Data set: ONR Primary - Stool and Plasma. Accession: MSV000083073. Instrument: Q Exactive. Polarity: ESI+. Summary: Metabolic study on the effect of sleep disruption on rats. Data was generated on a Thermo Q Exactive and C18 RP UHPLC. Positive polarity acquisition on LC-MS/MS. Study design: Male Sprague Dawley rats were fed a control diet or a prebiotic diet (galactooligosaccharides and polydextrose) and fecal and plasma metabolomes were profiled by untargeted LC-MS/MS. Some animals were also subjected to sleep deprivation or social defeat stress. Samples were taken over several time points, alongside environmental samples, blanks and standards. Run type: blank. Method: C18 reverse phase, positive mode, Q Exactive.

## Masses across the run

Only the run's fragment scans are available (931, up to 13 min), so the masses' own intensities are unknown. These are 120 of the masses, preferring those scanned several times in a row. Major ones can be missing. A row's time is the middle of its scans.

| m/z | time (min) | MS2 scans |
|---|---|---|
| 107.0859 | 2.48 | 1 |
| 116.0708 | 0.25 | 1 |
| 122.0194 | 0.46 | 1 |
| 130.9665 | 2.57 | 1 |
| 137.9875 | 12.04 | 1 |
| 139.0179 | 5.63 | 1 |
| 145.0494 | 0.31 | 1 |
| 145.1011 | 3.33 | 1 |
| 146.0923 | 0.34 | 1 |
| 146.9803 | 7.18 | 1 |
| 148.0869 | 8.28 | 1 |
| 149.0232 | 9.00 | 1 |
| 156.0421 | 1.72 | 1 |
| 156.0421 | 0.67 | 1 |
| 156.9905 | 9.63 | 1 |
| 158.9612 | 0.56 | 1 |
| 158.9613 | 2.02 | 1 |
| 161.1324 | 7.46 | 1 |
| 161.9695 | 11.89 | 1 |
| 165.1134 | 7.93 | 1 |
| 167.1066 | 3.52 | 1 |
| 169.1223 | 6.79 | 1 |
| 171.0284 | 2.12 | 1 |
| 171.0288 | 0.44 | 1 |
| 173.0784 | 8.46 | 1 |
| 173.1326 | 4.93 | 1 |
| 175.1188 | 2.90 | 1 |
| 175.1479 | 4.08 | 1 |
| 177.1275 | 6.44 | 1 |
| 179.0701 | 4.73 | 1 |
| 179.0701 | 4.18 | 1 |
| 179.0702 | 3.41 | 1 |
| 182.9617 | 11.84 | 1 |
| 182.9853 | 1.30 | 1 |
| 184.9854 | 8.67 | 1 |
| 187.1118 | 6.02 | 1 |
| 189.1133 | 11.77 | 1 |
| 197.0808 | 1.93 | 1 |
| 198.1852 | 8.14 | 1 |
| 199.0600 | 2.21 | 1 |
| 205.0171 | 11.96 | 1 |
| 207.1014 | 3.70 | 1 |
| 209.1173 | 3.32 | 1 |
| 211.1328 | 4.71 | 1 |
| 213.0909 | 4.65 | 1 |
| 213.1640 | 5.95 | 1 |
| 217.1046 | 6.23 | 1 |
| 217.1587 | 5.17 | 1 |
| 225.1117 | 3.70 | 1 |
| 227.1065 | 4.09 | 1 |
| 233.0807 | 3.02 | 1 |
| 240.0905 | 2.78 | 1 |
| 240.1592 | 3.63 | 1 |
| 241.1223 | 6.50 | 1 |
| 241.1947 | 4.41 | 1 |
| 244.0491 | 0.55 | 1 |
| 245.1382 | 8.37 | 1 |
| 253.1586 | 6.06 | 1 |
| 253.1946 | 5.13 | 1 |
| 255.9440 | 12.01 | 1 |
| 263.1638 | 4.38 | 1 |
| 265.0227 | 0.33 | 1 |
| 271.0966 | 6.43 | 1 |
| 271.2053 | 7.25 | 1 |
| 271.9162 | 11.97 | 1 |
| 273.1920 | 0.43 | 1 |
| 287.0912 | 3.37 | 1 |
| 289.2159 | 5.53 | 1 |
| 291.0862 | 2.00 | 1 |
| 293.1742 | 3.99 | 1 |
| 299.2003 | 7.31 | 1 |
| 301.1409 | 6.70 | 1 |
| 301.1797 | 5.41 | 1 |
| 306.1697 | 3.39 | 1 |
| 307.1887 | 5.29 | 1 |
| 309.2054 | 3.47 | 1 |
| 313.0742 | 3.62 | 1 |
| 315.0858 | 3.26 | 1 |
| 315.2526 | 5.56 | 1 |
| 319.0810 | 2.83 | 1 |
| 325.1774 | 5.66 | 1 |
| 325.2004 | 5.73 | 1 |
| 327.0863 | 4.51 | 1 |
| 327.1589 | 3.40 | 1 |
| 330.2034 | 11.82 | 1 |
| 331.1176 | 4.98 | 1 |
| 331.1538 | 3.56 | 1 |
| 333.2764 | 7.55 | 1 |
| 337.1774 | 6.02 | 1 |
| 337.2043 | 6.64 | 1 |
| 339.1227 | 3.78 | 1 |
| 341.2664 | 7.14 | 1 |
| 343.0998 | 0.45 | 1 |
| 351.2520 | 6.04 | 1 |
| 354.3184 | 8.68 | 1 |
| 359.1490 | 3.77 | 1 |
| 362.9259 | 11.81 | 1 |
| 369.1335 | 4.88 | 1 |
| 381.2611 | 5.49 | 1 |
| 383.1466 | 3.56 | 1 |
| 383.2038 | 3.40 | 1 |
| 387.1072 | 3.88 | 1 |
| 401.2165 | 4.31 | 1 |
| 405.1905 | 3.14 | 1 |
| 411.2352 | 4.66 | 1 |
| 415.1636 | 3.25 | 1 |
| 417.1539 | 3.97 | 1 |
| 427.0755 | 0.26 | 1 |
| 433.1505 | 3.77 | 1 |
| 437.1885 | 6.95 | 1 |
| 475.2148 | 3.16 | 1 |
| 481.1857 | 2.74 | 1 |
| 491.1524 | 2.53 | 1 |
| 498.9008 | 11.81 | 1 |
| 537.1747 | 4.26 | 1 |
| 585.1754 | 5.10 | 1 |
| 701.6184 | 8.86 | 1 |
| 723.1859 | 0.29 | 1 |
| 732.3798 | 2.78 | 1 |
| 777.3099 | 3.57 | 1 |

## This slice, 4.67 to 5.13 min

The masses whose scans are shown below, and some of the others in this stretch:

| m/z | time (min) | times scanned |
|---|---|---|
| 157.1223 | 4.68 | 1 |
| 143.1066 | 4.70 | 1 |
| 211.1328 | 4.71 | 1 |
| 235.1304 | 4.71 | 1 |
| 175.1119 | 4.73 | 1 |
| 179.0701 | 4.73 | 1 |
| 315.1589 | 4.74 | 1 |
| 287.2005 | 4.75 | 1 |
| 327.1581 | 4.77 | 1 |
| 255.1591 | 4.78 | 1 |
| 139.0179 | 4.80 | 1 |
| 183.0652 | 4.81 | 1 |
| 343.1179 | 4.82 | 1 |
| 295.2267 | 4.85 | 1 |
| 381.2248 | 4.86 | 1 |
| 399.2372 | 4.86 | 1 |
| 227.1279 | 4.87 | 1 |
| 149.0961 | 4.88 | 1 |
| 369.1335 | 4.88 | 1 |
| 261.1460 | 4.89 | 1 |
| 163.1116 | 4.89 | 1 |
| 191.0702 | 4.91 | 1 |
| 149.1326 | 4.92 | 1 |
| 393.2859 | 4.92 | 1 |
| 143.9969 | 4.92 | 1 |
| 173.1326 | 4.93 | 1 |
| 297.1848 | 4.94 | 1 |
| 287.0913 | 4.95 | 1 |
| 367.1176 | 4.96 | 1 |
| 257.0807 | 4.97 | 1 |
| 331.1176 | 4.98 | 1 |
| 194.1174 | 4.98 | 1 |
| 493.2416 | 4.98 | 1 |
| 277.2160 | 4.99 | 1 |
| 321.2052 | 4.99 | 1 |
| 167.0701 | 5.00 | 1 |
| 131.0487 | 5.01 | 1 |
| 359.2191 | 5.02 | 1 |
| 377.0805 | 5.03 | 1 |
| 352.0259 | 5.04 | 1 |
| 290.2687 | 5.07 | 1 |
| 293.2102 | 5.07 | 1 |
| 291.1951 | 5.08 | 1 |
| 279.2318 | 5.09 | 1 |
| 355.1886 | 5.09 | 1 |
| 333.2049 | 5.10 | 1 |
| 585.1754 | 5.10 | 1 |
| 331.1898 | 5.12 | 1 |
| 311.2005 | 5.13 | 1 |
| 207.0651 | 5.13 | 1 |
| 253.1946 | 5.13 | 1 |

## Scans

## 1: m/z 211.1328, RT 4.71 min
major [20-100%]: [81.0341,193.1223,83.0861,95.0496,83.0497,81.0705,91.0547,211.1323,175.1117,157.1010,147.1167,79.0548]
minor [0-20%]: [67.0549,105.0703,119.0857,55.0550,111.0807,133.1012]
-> Ion formula C12H19O3+; adduct and structure open. Confidence 1.00.
Fragment ions:
- 211.1323 precursor
- 193.1223 C12H17O2+ loss of H2O
- 175.1117 C12H15O+ loss of 2 H2O
- 157.1010 C12H13+ loss of 3 H2O
- 147.1167 C11H15+ loss of CH2O2 + H2O
- 133.1012 C10H13+ loss of C2H6O3
- 119.0857 C9H11+ loss of C3H8O3
- 111.0807 C7H11O+
- 105.0703 C8H9+
- 95.0496 C6H7O+
- 91.0547 C7H7+
- 83.0861 C6H11+
- 83.0497 C5H7O+
- 81.0705 C6H9+
- 81.0341 C5H5O+
- 79.0548 C6H7+
- 67.0549 C5H7+
- 55.0550 C4H7+

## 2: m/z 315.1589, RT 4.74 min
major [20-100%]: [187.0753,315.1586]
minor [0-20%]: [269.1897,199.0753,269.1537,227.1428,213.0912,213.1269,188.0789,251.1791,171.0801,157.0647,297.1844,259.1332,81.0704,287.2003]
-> Ion formula C19H23O4+; adduct and structure open. Confidence 0.98.
Fragment ions:
- 315.1586 precursor
- 269.1537 C18H21O2+ loss of CH2O2
- 227.1428 C16H19O+ loss of C3H4O3
- 213.1269 C15H17O+
- 213.0912 C14H13O2+
- 199.0753 C13H11O2+
- 187.0753 C12H11O2+

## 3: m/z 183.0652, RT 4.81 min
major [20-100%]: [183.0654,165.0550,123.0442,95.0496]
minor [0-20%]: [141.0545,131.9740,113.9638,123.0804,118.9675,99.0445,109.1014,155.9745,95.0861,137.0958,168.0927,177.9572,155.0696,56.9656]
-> Likely formula C9H10O4 ([M+H]+, ion C9H11O4+). Confidence 0.72.
Fragment ions:
- 183.0654 precursor
- 165.0550 C9H9O3+ loss of H2O
- 155.0696 C8H11O3+ loss of CO
- 141.0545 C7H9O3+ loss of C2H2O
- 123.0442 C7H7O2+ loss of C2H4O2
- 99.0445 C5H7O2+ loss of C4H4O2
- 95.0861 C7H11+ loss of C2O4
- 95.0496 C6H7O+ loss of C3H4O3

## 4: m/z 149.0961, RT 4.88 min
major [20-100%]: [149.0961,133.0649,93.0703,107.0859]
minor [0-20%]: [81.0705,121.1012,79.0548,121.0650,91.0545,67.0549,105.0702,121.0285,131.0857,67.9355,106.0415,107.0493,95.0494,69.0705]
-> Ion formula C10H13O+; adduct and structure open. Confidence 1.00.
Fragment ions:
- 149.0961 precursor
- 133.0649 C9H9O+ loss of CH4
- 131.0857 C10H11+ loss of H2O
- 121.1012 C9H13+ loss of CO
- 121.0650 C8H9O+ loss of C2H4
- 107.0859 C8H11+ loss of C2H2O
- 107.0493 C7H7O+ loss of C3H6
- 106.0415 C7H6O+•
- 105.0702 C8H9+ loss of C2H4O
- 95.0494 C6H7O+ loss of C4H6
- 93.0703 C7H9+ loss of C3H4O
- 91.0545 C7H7+ loss of C3H6O
- 81.0705 C6H9+ loss of C4H4O
- 79.0548 C6H7+ loss of C4H6O
- 69.0705 C5H9+ loss of C5H4O
- 67.0549 C5H7+ loss of C5H6O

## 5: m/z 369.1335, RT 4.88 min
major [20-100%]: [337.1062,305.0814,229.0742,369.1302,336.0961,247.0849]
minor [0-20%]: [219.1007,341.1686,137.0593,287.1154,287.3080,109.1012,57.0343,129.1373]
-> Ion formula C21H21O6+; adduct and structure open. A better scan would help confirm this.

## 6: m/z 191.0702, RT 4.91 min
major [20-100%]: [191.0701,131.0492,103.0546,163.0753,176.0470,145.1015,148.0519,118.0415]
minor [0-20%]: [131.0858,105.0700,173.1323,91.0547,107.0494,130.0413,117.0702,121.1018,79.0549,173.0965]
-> Ion formula C11H11O3+; adduct and structure open. Confidence 1.00.
Fragment ions:
- 191.0701 precursor
- 176.0470 C10H8O3+•
- 163.0753 C10H11O2+ loss of CO
- 148.0519 C9H8O2+•
- 131.0492 C9H7O+ loss of C2H4O2
- 130.0413 C9H6O+•
- 118.0415 C8H6O+•
- 117.0702 C9H9+ loss of C2H2O3
- 107.0494 C7H7O+ loss of C4H4O2
- 105.0700 C8H9+ loss of C3H2O3
- 103.0546 C8H7+ loss of C3H4O3
- 91.0547 C7H7+
- 79.0549 C6H7+

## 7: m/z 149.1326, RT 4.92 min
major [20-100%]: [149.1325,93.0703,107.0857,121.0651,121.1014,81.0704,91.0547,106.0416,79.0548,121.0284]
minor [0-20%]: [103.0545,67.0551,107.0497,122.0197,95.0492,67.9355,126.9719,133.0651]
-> Likely formula C11H18O ([M+H-H2O]+, ion C11H17+). A better scan would help confirm this. Confidence 0.73.
Possible structures for C11H18O [M+H-H2O]+ (probability):
- 2,4-Undecadienal, CCCCCCC=CC=CC=O 0.11
- Nopol, CC1(C)C2CC=C(CCO)C1C2 0.04
- not listed 0.85
Fragment ions:
- 149.1325 precursor
- 121.1014 C9H13+ loss of C2H4
- 107.0857 C8H11+ loss of C3H6
- 93.0703 C7H9+ loss of C4H8
- 91.0547 C7H7+ loss of C4H10
- 81.0704 C6H9+ loss of C5H8
- 79.0548 C6H7+ loss of C5H10
- 67.0551 C5H7+ loss of C6H10

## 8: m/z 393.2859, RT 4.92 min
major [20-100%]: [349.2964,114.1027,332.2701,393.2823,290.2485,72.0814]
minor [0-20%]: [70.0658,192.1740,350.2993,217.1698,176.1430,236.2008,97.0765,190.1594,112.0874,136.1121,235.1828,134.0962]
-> Ranked ion formulas (unconfirmed): C21H37N4O3+ 0.72. Top candidate: [M+H]+ of C21H36N4O3. If C21H37N4O3+: fragment formulas: 349.2964 C20H37N4O+, 332.2701 C20H34N3O+, 290.2485 C19H32NO+, 236.2008 C15H26NO+, 217.1698 C14H21N2+, 192.1740 C13H22N+, 190.1594 C13H20N+, 176.1430 C12H18N+, 136.1121 C9H14N+, 134.0962 C9H12N+, 114.1027 C5H12N3+, 112.0874 C5H10N3+, 97.0765 C5H9N2+, 72.0814 C4H10N+, 70.0658 C4H8N+. Losses from the precursor: CO2 to 349.2964.

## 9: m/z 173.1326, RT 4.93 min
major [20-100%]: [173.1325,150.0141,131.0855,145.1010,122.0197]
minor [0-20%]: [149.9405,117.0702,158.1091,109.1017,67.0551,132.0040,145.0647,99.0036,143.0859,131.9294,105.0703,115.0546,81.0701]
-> Ion formula C13H17+; adduct and structure open.

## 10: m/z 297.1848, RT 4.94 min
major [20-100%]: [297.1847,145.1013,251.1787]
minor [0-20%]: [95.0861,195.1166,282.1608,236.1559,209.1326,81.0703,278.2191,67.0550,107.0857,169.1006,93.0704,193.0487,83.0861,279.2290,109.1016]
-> Ion formula C20H25O2+; adduct and structure open. Confidence 1.00.
Fragment ions:
- 297.1847 precursor
- 236.1559 C18H20+•
- 209.1326 C16H17+ loss of C4H8O2
- 195.1166 C15H15+
- 169.1006 C13H13+
- 145.1013 C11H13+
- 109.1016 C8H13+
- 107.0857 C8H11+
- 95.0861 C7H11+
- 93.0704 C7H9+
- 83.0861 C6H11+
- 81.0703 C6H9+
- 67.0550 C5H7+

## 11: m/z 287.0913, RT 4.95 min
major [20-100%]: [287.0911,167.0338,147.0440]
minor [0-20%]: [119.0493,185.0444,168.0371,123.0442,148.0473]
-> [M+H]+ of Sakuranetin (C16H14O5); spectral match. COc1cc(O)c2c(c1)OC(c1ccc(O)cc1)CC2=O.
Fragment ions:
- 287.0911 precursor
- 167.0338 C8H7O4+
- 147.0440 C9H7O2+
- 123.0442 C7H7O2+
- 119.0493 C8H7O+

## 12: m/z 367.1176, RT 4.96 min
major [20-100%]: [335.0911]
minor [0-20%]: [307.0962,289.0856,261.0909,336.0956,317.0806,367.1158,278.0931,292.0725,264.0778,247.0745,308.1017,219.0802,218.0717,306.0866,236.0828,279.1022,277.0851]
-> Likely formula C21H18O6 ([M+H]+, ion C21H19O6+). Confidence 0.79.
Fragment ions:
- 367.1158 precursor
- 335.0911 C20H15O5+ loss of CH4O
- 317.0806 C20H13O4+
- 307.0962 C19H15O4+ loss of C2H4O2
- 289.0856 C19H13O3+ loss of C2H6O3
- 261.0909 C18H13O2+

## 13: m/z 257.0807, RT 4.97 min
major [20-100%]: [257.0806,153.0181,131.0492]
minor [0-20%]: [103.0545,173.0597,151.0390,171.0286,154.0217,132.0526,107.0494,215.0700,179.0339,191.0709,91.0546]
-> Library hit: Pinocembrin; C15H12O4; [M+H]+; O=C1CC(c2ccccc2)Oc2cc(O)cc(O)c21.
Fragment ions:
- 257.0806 precursor
- 215.0700 C13H11O3+ loss of C2H2O
- 191.0709 C11H11O3+ loss of C4H2O
- 179.0339 C9H7O4+ (*C1CC(=O)c2c(O)cc(O)cc2O1)
- 173.0597 C11H9O2+ loss of C4H4O2
- 153.0181 C7H5O4+
- 151.0390 C8H7O3+
- 131.0492 C9H7O+
- 107.0494 C7H7O+
- 103.0545 C8H7+

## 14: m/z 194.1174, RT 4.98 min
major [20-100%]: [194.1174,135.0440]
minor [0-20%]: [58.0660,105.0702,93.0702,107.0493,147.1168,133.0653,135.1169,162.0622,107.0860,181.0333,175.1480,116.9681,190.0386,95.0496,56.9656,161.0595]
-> Likely formula C11H15NO2 ([M+H]+, ion C11H16NO2+). Confidence 0.84.
Fragment ions:
- 194.1174 precursor
- 135.1169 C10H15+ loss of CHNO2
- 135.0440 C8H7O2+ loss of C3H9N
- 133.0653 C9H9O+ loss of C2H7NO
- 107.0860 C8H11+ loss of C3H5NO2
- 107.0493 C7H7O+ loss of C4H9NO
- 105.0702 C8H9+ loss of C3H7NO2
- 95.0496 C6H7O+ loss of C5H9NO
- 93.0702 C7H9+
- 58.0660 C3H8N+

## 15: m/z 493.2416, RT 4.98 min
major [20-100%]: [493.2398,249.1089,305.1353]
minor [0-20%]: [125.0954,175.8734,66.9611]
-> Tentative composition C24H38NaO9+. A better scan would help confirm this.

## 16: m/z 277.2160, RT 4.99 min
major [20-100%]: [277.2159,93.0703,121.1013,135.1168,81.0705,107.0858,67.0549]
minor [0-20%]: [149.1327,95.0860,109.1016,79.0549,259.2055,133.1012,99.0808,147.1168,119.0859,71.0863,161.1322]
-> Ion formula C18H29O2+; adduct and structure open. Confidence 1.00.
Fragment ions:
- 277.2159 precursor
- 259.2055 C18H27O+ loss of H2O
- 161.1322 C12H17+
- 149.1327 C11H17+
- 147.1168 C11H15+
- 135.1168 C10H15+
- 133.1012 C10H13+
- 121.1013 C9H13+
- 119.0859 C9H11+
- 109.1016 C8H13+
- 107.0858 C8H11+
- 99.0808 C6H11O+
- 95.0860 C7H11+
- 93.0703 C7H9+
- 81.0705 C6H9+
- 79.0549 C6H7+
- 71.0863 C5H11+
- 67.0549 C5H7+

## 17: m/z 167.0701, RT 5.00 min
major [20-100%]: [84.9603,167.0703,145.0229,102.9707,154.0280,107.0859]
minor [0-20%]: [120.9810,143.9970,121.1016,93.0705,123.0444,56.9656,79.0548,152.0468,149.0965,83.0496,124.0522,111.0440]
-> Tentative composition C9H11O3+. A better scan would help confirm this. Much of the strong signal is not assigned to this ion.

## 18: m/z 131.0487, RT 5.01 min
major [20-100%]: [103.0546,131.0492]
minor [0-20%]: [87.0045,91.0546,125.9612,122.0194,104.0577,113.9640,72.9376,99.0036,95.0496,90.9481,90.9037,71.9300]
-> Ion formula C9H7O+; adduct and structure open. Confidence 1.00.
Possible structures for C9H8O2 [M+H-H2O]+ (probability):
- Cinnamic acid, O=C(O)C=Cc1ccccc1 0.40
- not listed 0.60
Fragment ions:
- 131.0492 precursor
- 103.0546 C8H7+ loss of CO

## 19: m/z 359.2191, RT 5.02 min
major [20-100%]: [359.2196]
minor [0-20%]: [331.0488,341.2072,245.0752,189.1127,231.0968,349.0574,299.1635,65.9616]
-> Ion formula C20H32NaO4+; adduct and structure open. A better scan would help confirm this.

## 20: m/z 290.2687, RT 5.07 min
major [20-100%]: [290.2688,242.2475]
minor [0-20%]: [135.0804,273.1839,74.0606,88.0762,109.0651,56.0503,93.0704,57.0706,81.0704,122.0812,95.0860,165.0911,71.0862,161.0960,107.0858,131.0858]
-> Tentative composition C16H36NO3+. Confidence 0.84.
Fragment ions:
- 290.2688 precursor
- 242.2475 C15H32NO+ loss of CH4O2
- 122.0812 C4H12NO3+
- 109.0651 C7H9O+
- 107.0858 C8H11+
- 95.0860 C7H11+
- 93.0704 C7H9+
- 88.0762 C4H10NO+
- 81.0704 C6H9+
- 74.0606 C3H8NO+
- 71.0862 C5H11+
- 57.0706 C4H9+
- 56.0503 C3H6N+

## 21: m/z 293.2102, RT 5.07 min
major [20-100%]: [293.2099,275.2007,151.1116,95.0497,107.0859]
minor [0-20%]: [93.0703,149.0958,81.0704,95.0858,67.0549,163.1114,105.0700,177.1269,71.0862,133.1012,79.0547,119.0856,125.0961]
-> Ion formula C18H29O3+; adduct and structure open. Confidence 1.00.
Fragment ions:
- 293.2099 precursor
- 275.2007 C18H27O2+ loss of H2O
- 177.1269 C12H17O+
- 163.1114 C11H15O+
- 151.1116 C10H15O+
- 149.0958 C10H13O+
- 133.1012 C10H13+
- 125.0961 C8H13O+
- 119.0856 C9H11+
- 107.0859 C8H11+
- 105.0700 C8H9+
- 95.0858 C7H11+
- 95.0497 C6H7O+
- 93.0703 C7H9+
- 81.0704 C6H9+
- 79.0547 C6H7+
- 71.0862 C5H11+
- 67.0549 C5H7+

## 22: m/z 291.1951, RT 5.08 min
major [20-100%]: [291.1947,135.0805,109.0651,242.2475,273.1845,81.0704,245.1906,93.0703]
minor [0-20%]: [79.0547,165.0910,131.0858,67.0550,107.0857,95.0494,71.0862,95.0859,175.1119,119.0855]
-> Ion formula C18H27O3+; adduct and structure open. Confidence 1.00.
Fragment ions:
- 291.1947 precursor
- 273.1845 C18H25O2+ loss of H2O
- 245.1906 C17H25O+ loss of CH2O2
- 175.1119 C12H15O+
- 165.0910 C10H13O2+
- 135.0805 C9H11O+
- 131.0858 C10H11+
- 119.0855 C9H11+
- 109.0651 C7H9O+
- 107.0857 C8H11+
- 95.0859 C7H11+
- 95.0494 C6H7O+
- 93.0703 C7H9+
- 81.0704 C6H9+
- 79.0547 C6H7+
- 71.0862 C5H11+
- 67.0550 C5H7+

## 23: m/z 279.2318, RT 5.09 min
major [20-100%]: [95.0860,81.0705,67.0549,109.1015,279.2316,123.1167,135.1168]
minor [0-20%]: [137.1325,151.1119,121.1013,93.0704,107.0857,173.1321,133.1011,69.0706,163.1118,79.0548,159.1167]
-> Ion formula C18H31O2+; adduct and structure open. Confidence 1.00.
Fragment ions:
- 279.2316 precursor
- 163.1118 C11H15O+
- 151.1119 C10H15O+
- 137.1325 C10H17+
- 135.1168 C10H15+
- 133.1011 C10H13+
- 123.1167 C9H15+
- 121.1013 C9H13+
- 109.1015 C8H13+
- 107.0857 C8H11+
- 95.0860 C7H11+
- 93.0704 C7H9+
- 81.0705 C6H9+
- 79.0548 C6H7+
- 69.0706 C5H9+
- 67.0549 C5H7+

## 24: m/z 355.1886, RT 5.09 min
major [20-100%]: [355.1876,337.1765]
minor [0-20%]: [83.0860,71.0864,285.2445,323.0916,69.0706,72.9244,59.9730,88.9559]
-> Tentative composition C20H28NaO4+.

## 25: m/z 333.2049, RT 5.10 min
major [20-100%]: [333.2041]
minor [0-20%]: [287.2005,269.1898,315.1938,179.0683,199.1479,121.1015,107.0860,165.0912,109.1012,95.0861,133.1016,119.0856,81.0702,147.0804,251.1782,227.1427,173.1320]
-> Losses from the precursor: H2O to 315.1938, CH2O2 to 287.2005, CH2O2 + H2O to 269.1898. Low-mass fragments fit 147.0804 C10H11O+, 133.1016 C10H13+, 121.1015 C9H13+, 119.0856 C9H11+, 109.1012 C8H13+, 107.0860 C8H11+, 95.0861 C7H11+, 81.0702 C6H9+.

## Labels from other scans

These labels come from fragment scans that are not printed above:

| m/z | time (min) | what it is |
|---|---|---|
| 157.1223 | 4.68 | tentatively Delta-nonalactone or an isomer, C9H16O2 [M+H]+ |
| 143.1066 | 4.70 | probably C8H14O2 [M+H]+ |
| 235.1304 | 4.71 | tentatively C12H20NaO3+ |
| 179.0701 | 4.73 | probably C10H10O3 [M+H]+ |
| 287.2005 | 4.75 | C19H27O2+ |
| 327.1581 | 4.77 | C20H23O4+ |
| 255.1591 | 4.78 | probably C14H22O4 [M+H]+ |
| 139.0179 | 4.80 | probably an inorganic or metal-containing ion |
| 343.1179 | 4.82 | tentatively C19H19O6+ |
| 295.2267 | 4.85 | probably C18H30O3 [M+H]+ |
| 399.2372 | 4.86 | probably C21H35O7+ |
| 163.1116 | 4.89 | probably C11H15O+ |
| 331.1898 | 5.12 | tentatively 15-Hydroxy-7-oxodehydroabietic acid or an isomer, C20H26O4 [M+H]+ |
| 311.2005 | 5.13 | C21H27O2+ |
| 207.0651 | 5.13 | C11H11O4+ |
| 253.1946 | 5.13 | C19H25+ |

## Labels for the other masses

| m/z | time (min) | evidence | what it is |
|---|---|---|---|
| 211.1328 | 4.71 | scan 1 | C12H19O3+ |
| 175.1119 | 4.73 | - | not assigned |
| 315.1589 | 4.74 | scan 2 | C19H23O4+ |
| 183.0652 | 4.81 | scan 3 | probably C9H10O4 [M+H]+ |
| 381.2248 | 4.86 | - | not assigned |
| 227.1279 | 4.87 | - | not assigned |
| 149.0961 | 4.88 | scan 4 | C10H13O+ |
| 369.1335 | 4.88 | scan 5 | probably C21H21O6+ |
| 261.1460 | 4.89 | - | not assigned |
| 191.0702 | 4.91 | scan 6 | C11H11O3+ |
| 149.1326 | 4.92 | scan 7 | probably C11H18O [M+H-H2O]+ |
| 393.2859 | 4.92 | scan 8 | not assigned |
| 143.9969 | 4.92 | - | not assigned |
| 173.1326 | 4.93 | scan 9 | probably C13H17+ |
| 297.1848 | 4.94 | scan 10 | C20H25O2+ |
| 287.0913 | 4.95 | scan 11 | putatively Sakuranetin, C16H14O5 [M+H]+ |
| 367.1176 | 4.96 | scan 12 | probably C21H18O6 [M+H]+ |
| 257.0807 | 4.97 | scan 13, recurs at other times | putatively Pinocembrin, C15H12O4 [M+H]+ (perhaps background, or a peak's tail) |
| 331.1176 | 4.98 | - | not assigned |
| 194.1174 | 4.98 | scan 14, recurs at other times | probably C11H15NO2 [M+H]+ (perhaps background, or a peak's tail) |
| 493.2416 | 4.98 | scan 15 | tentatively C24H38NaO9+ |
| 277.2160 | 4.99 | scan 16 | C18H29O2+ |
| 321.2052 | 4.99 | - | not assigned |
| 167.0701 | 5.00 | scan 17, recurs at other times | tentatively C9H11O3+ (the spectrum may be mixed) (perhaps background, or a peak's tail) |
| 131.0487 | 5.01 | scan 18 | C9H7O+ |
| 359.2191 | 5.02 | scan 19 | probably C20H32NaO4+ |
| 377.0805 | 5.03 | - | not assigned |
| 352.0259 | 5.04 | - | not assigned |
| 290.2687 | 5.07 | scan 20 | tentatively C16H36NO3+ |
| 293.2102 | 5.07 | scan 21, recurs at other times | C18H29O3+ (perhaps background, or a peak's tail) |
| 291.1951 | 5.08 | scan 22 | C18H27O3+ |
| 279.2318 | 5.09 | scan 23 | C18H31O2+ |
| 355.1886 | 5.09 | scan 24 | tentatively C20H28NaO4+ |
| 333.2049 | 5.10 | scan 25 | not assigned |
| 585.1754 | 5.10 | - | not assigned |